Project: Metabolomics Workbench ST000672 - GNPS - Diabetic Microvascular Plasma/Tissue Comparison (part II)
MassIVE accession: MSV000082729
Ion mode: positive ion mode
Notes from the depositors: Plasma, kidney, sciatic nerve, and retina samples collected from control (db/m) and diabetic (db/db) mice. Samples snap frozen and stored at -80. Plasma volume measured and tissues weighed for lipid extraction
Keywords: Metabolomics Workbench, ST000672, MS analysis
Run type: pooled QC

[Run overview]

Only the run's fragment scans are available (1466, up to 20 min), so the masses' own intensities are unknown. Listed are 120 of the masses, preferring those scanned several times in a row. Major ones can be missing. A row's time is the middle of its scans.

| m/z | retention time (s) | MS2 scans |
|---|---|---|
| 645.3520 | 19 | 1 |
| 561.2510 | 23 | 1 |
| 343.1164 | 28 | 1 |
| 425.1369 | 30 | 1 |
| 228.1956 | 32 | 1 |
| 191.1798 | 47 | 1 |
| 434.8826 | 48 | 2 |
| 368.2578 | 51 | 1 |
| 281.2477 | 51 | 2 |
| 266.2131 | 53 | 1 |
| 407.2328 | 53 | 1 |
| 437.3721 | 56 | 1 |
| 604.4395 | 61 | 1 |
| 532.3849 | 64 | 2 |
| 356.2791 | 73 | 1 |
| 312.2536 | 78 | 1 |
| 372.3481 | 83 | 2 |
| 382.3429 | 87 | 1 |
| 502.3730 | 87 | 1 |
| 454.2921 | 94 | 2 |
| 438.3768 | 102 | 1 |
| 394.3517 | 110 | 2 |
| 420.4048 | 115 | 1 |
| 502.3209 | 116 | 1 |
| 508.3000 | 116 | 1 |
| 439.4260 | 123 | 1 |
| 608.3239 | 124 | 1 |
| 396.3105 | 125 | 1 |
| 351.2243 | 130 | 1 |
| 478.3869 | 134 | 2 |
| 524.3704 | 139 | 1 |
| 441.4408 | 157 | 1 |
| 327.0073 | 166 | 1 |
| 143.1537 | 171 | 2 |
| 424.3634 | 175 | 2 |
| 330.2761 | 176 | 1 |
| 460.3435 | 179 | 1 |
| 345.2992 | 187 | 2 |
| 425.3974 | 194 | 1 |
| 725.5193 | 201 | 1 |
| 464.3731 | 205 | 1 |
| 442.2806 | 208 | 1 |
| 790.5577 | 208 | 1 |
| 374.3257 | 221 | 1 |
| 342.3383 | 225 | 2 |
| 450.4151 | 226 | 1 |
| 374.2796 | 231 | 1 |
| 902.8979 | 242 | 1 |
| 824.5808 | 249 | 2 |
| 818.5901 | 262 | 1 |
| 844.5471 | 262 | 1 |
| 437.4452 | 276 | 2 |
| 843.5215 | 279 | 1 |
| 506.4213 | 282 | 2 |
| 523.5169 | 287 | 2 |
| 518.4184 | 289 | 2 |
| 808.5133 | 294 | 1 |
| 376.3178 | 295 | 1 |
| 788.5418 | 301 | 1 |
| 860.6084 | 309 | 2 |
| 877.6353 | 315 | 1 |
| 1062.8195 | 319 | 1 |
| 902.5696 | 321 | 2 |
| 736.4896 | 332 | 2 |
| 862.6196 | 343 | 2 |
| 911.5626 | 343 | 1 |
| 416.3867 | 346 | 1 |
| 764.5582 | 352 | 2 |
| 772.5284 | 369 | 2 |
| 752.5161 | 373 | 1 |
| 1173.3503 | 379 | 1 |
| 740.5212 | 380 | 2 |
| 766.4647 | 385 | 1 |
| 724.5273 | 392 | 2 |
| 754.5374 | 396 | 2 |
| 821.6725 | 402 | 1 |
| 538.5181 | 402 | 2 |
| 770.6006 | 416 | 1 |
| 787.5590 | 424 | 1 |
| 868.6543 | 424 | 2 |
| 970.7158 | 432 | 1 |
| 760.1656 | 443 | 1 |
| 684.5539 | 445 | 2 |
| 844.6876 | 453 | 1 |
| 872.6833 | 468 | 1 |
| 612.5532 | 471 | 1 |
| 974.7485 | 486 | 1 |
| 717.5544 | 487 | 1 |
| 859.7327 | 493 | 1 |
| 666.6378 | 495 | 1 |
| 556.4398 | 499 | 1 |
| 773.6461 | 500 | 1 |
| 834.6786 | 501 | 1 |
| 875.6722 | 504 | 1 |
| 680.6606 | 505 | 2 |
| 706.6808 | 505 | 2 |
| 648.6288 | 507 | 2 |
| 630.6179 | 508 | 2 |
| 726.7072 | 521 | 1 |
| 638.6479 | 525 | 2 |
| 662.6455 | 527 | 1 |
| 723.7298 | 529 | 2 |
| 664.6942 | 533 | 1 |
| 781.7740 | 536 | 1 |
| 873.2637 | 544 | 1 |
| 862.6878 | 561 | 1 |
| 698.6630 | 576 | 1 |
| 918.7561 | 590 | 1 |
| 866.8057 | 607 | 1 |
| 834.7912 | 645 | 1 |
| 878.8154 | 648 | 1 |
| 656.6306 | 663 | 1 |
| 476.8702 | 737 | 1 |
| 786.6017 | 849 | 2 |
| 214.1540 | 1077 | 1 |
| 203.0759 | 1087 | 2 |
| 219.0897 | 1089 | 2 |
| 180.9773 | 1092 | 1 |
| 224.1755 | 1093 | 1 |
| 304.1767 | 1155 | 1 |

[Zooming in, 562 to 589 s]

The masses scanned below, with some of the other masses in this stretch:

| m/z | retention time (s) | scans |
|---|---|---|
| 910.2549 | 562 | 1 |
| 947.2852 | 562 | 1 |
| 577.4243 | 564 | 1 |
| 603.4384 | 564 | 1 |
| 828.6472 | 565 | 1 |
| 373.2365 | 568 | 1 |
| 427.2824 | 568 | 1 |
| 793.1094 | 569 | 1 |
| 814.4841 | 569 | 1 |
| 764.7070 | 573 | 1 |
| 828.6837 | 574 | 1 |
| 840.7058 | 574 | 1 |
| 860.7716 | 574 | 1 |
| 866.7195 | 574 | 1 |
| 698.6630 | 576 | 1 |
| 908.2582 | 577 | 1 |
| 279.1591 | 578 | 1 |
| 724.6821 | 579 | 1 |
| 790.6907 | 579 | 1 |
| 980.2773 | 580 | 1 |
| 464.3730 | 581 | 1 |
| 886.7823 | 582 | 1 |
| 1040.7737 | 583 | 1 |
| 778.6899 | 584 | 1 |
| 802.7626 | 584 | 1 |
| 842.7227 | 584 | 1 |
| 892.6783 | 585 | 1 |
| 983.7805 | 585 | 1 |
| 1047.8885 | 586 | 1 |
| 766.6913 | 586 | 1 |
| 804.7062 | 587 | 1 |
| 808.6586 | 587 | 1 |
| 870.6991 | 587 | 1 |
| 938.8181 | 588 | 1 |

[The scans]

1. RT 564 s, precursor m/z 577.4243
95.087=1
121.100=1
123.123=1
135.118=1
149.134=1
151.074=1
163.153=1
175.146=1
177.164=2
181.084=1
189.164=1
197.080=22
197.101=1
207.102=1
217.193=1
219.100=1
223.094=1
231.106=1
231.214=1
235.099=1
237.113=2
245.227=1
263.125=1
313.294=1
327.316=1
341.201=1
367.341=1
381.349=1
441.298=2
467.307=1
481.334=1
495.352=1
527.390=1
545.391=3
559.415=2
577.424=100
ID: Small ions: 135.118 C10H15+. Candidate ion formulas, none certain: C30H61N2O6S+, score 0.16. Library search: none.

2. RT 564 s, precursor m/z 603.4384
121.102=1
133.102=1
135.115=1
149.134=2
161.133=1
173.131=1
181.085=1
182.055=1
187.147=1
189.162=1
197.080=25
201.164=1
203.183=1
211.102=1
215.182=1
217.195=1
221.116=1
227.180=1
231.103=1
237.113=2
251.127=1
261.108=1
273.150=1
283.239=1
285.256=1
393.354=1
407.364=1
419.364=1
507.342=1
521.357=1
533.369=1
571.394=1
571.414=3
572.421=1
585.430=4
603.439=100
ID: Losses from the precursor: H2O to 585.430, CH4O to 571.414. Small ions: 149.134 C11H17+. Candidate ion formulas, none certain: C38H60NaO4+, score 0.16. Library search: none.

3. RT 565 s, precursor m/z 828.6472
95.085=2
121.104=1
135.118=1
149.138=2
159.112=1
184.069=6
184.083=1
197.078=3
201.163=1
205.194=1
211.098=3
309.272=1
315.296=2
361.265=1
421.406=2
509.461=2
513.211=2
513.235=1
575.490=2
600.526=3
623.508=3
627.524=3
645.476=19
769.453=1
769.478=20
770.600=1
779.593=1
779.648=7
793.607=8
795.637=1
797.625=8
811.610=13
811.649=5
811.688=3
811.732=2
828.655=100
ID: Ion formula probably C47H91NO8P+.

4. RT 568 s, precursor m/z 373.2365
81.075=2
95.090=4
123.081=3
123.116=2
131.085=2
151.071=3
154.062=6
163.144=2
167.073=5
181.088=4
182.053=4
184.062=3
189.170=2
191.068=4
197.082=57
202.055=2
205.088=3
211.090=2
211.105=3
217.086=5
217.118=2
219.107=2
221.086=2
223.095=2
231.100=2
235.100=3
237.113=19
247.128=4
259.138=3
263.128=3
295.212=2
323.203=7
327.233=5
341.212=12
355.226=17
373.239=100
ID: The ion is C23H33O4+. A better scan would help confirm this. (p = 0.94).
Peaks:
m/z 373.239 precursor
m/z 355.226 C23H31O3+ (H2O lost)
m/z 341.212 C22H29O3+ (CH4O lost)
m/z 327.233 C22H31O2+ (CH2O2 lost)
m/z 263.128 C15H19O4+
m/z 237.113 C13H17O4+
m/z 217.086 C13H13O3+
m/z 197.082 C10H13O4+
m/z 123.081 C8H11O+
Ranked candidates for C23H32O4 [M+H]+:
0.04 Metachromin T, COc1cc(OC)c2c(c1O)C=CC(C)(CCC1(C)CCC=C(C)C1C)O2
0.03 CC=C(CC1=C(C)C(=O)C(OC)=C(OC)C1=O)CC(C)(C)CC=C1CC1C
0.03 COC1=CC(=O)C(OC)=C(CC2(C)C(C)CCC3(C)C(C)=CCCC32)C1=O
0.90 something else

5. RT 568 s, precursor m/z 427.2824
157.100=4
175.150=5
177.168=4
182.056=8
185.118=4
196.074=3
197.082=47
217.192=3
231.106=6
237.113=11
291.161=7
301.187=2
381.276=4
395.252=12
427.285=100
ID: Candidate ion formulas, none certain: C22H39N2O6+, score 0.10. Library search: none.

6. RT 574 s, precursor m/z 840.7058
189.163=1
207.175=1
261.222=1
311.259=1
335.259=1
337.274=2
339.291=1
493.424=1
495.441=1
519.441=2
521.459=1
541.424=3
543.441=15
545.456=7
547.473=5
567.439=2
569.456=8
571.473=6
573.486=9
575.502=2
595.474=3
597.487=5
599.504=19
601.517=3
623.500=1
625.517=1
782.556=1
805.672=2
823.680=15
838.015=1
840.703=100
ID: [M+NH4]+ of TG 50:6, C53H90O6 (rule-based lipid annotation).
Peaks:
m/z 840.703 precursor
m/z 823.680 C53H91O6+ (NH3 lost)
m/z 805.672 C53H89O5+ (H2O + NH3 lost)
m/z 625.517 C41H69O4+
m/z 623.500 C41H67O4+
m/z 601.517 C39H69O4+
m/z 599.504 C39H67O4+
m/z 597.487 C39H65O4+
m/z 595.474 C39H63O4+
m/z 575.502 C37H67O4+
m/z 573.486 C37H65O4+
m/z 571.473 C37H63O4+
m/z 569.456 C37H61O4+
m/z 567.439 C37H59O4+
m/z 547.473 C35H63O4+
m/z 545.456 C35H61O4+
m/z 543.441 C35H59O4+
m/z 541.424 C35H57O4+
m/z 521.459 C33H61O4+
m/z 519.441 C33H59O4+
m/z 495.441 C31H59O4+
m/z 493.424 C31H57O4+
m/z 337.274 C21H37O3+
m/z 311.259 C19H35O3+

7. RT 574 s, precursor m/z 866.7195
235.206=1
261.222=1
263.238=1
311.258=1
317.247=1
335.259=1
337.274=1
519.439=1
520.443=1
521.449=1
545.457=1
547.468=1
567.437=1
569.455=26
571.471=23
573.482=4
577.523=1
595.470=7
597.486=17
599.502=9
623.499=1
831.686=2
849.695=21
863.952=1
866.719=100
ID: Level 3: TG 52:7 | C55H92O6 | [M+NH4]+.
Peaks:
m/z 866.719 precursor
m/z 849.695 C55H93O6+ (NH3 lost)
m/z 831.686 C55H91O5+ (H2O + NH3 lost)
m/z 599.502 C39H67O4+
m/z 597.486 C39H65O4+
m/z 595.470 C39H63O4+
m/z 571.471 C37H63O4+
m/z 569.455 C37H61O4+
m/z 337.274 C21H37O3+
m/z 261.222 C18H29O+

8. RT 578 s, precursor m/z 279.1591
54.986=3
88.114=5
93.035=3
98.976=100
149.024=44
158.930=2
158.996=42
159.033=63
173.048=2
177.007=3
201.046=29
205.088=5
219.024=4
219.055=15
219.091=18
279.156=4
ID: Reads as calcium adduct ion (CaC10H27N2O4+). (p = 0.73)

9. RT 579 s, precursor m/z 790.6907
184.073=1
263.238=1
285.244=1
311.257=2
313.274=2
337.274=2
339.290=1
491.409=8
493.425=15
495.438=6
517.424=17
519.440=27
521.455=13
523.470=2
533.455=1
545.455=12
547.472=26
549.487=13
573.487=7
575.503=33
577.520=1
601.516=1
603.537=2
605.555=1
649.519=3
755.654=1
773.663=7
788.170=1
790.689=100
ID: Lipid: TG 46:3 (C49H88O6, [M+NH4]+). Only the total of carbons and double bonds is known.
Peaks:
m/z 790.689 precursor
m/z 773.663 C49H89O6+ (NH3 lost)
m/z 755.654 C49H87O5+ (H2O + NH3 lost)
m/z 603.537 C39H71O4+
m/z 601.516 C39H69O4+
m/z 575.503 C37H67O4+
m/z 573.487 C37H65O4+
m/z 549.487 C35H65O4+
m/z 547.472 C35H63O4+
m/z 545.455 C35H61O4+
m/z 523.470 C33H63O4+
m/z 521.455 C33H61O4+
m/z 519.440 C33H59O4+
m/z 517.424 C33H57O4+
m/z 493.425 C31H57O4+
m/z 491.409 C31H55O4+
m/z 337.274 C21H37O3+
m/z 313.274 C19H37O3+
m/z 311.257 C19H35O3+

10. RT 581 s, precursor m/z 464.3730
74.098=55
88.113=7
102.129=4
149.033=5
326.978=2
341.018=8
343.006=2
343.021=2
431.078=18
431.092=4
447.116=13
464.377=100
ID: Small ions: 102.129 C6H16N+, 88.113 C5H14N+. Formula: undetermined. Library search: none.

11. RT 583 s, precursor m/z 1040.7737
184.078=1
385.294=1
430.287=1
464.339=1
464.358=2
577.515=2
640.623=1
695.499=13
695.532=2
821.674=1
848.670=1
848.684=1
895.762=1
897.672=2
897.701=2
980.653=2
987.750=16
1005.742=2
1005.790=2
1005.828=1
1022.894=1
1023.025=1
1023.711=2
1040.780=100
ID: Ion formula probably C69H102NO6+. A better scan would help confirm this.

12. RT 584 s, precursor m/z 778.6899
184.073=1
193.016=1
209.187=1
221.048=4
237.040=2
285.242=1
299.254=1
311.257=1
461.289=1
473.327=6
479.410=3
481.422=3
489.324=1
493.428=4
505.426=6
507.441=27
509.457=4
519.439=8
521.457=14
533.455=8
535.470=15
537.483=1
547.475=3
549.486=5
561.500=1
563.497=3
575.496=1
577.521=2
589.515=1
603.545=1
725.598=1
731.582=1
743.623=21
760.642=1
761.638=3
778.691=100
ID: triacylglycerol; TG 45:2; C48H88O6; [M+NH4]+. Only the total of carbons and double bonds is known.
Peaks:
m/z 778.691 precursor
m/z 577.521 C37H69O4+
m/z 549.486 C35H65O4+
m/z 547.475 C35H63O4+
m/z 535.470 C34H63O4+
m/z 533.455 C34H61O4+
m/z 521.457 C33H61O4+
m/z 519.439 C33H59O4+
m/z 509.457 C32H61O4+
m/z 507.441 C32H59O4+
m/z 505.426 C32H57O4+
m/z 493.428 C31H57O4+
m/z 479.410 C30H55O4+
m/z 285.242 C17H33O3+

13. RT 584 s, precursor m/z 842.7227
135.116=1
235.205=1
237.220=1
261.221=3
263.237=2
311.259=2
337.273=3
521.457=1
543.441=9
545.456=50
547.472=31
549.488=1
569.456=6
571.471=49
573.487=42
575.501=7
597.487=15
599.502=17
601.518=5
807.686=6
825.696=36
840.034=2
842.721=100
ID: Level 3: TG 50:5 | C53H92O6 | [M+NH4]+.
Peaks:
m/z 842.721 precursor
m/z 825.696 C53H93O6+ (NH3 lost)
m/z 807.686 C53H91O5+ (H2O + NH3 lost)
m/z 601.518 C39H69O4+
m/z 599.502 C39H67O4+
m/z 597.487 C39H65O4+
m/z 575.501 C37H67O4+
m/z 573.487 C37H65O4+
m/z 571.471 C37H63O4+
m/z 569.456 C37H61O4+
m/z 547.472 C35H63O4+
m/z 545.456 C35H61O4+
m/z 543.441 C35H59O4+
m/z 337.273 C21H37O3+
m/z 311.259 C19H35O3+
m/z 261.221 C18H29O+

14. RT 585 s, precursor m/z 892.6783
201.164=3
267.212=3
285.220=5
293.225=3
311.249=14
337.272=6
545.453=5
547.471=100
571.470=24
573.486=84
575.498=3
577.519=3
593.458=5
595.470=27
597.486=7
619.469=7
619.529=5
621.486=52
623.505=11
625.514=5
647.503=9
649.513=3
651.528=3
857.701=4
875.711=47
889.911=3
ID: A weak lead: PA 49:6, C52H91O8P, [M+NH4]+. (p = 0.66).
Peaks:
m/z 647.503 C36H72O7P+
m/z 621.486 C34H70O7P+
m/z 619.529 C39H71O5+
m/z 619.469 C34H68O7P+
m/z 573.486 C37H65O4+
m/z 571.470 C37H63O4+
m/z 547.471 C35H63O4+
m/z 545.453 C35H61O4+
m/z 285.220 C20H29O+

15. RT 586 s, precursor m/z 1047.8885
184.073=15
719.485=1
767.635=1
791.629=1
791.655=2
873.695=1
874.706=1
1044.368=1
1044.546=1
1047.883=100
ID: Ion formula probably C63H120N2O7P+. (p = 0.64).
Peaks:
m/z 1047.883 precursor
m/z 791.629 C48H88O6P+
m/z 767.635 C46H88O6P+
m/z 184.073 C5H15NO4P+

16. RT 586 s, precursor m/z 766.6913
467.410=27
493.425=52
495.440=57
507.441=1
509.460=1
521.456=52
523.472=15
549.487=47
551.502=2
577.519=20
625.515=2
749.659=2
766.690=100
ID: [M+NH4]+ of TG 44:1, C47H88O6 (rule-based lipid annotation). Only the total of carbons and double bonds is known.
Peaks:
m/z 766.690 precursor
m/z 577.519 C37H69O4+
m/z 551.502 C35H67O4+
m/z 549.487 C35H65O4+
m/z 523.472 C33H63O4+
m/z 521.456 C33H61O4+
m/z 495.440 C31H59O4+
m/z 493.425 C31H57O4+
m/z 467.410 C29H55O4+

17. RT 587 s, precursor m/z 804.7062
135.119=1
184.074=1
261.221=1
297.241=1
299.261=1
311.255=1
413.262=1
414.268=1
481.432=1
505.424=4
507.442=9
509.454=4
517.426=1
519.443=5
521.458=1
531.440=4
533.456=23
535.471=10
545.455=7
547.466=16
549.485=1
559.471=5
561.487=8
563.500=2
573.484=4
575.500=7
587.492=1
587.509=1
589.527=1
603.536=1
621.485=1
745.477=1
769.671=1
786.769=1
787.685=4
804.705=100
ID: triacylglycerol; TG 47:3; C50H90O6; [M+NH4]+. Only the total of carbons and double bonds is known.
Peaks:
m/z 804.705 precursor
m/z 787.685 C50H91O6+ (NH3 lost)
m/z 575.500 C37H67O4+
m/z 561.487 C36H65O4+
m/z 559.471 C36H63O4+
m/z 549.485 C35H65O4+
m/z 545.455 C35H61O4+
m/z 535.471 C34H63O4+
m/z 533.456 C34H61O4+
m/z 531.440 C34H59O4+
m/z 521.458 C33H61O4+
m/z 519.443 C33H59O4+
m/z 517.426 C33H57O4+
m/z 509.454 C32H61O4+
m/z 507.442 C32H59O4+
m/z 505.424 C32H57O4+

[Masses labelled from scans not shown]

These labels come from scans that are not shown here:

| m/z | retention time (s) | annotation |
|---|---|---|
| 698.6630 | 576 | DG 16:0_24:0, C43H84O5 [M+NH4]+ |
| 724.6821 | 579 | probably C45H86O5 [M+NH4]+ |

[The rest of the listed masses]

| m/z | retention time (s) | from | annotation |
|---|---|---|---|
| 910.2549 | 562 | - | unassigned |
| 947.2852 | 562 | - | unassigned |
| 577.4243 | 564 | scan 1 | unassigned |
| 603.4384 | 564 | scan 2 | unassigned |
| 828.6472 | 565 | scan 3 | tentatively C47H91NO8P+ |
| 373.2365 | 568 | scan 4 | probably C23H33O4+ |
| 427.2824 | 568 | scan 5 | unassigned |
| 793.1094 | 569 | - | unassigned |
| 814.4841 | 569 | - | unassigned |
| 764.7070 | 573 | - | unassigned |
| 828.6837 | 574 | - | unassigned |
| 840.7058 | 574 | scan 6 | TG 50:6, C53H90O6 [M+NH4]+ |
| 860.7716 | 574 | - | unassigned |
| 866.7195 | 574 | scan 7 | TG 52:7, C55H92O6 [M+NH4]+ |
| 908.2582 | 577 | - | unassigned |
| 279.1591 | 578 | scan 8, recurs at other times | probably a calcium adduct ion (perhaps background, or a peak's tail) |
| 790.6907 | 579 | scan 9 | TG 46:3, C49H88O6 [M+NH4]+ |
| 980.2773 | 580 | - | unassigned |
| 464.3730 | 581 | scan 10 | unassigned |
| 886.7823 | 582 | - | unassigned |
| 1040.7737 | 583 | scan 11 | tentatively C69H102NO6+ |
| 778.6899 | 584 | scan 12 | TG 45:2, C48H88O6 [M+NH4]+ |
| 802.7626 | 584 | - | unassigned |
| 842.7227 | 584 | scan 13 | TG 50:5, C53H92O6 [M+NH4]+ |
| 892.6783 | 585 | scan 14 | tentatively PA 49:6, C52H91O8P [M+NH4]+ |
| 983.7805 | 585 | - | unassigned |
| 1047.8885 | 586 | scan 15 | tentatively C63H120N2O7P+ |
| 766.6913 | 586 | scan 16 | TG 44:1, C47H88O6 [M+NH4]+ |
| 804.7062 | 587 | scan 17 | TG 47:3, C50H90O6 [M+NH4]+ |
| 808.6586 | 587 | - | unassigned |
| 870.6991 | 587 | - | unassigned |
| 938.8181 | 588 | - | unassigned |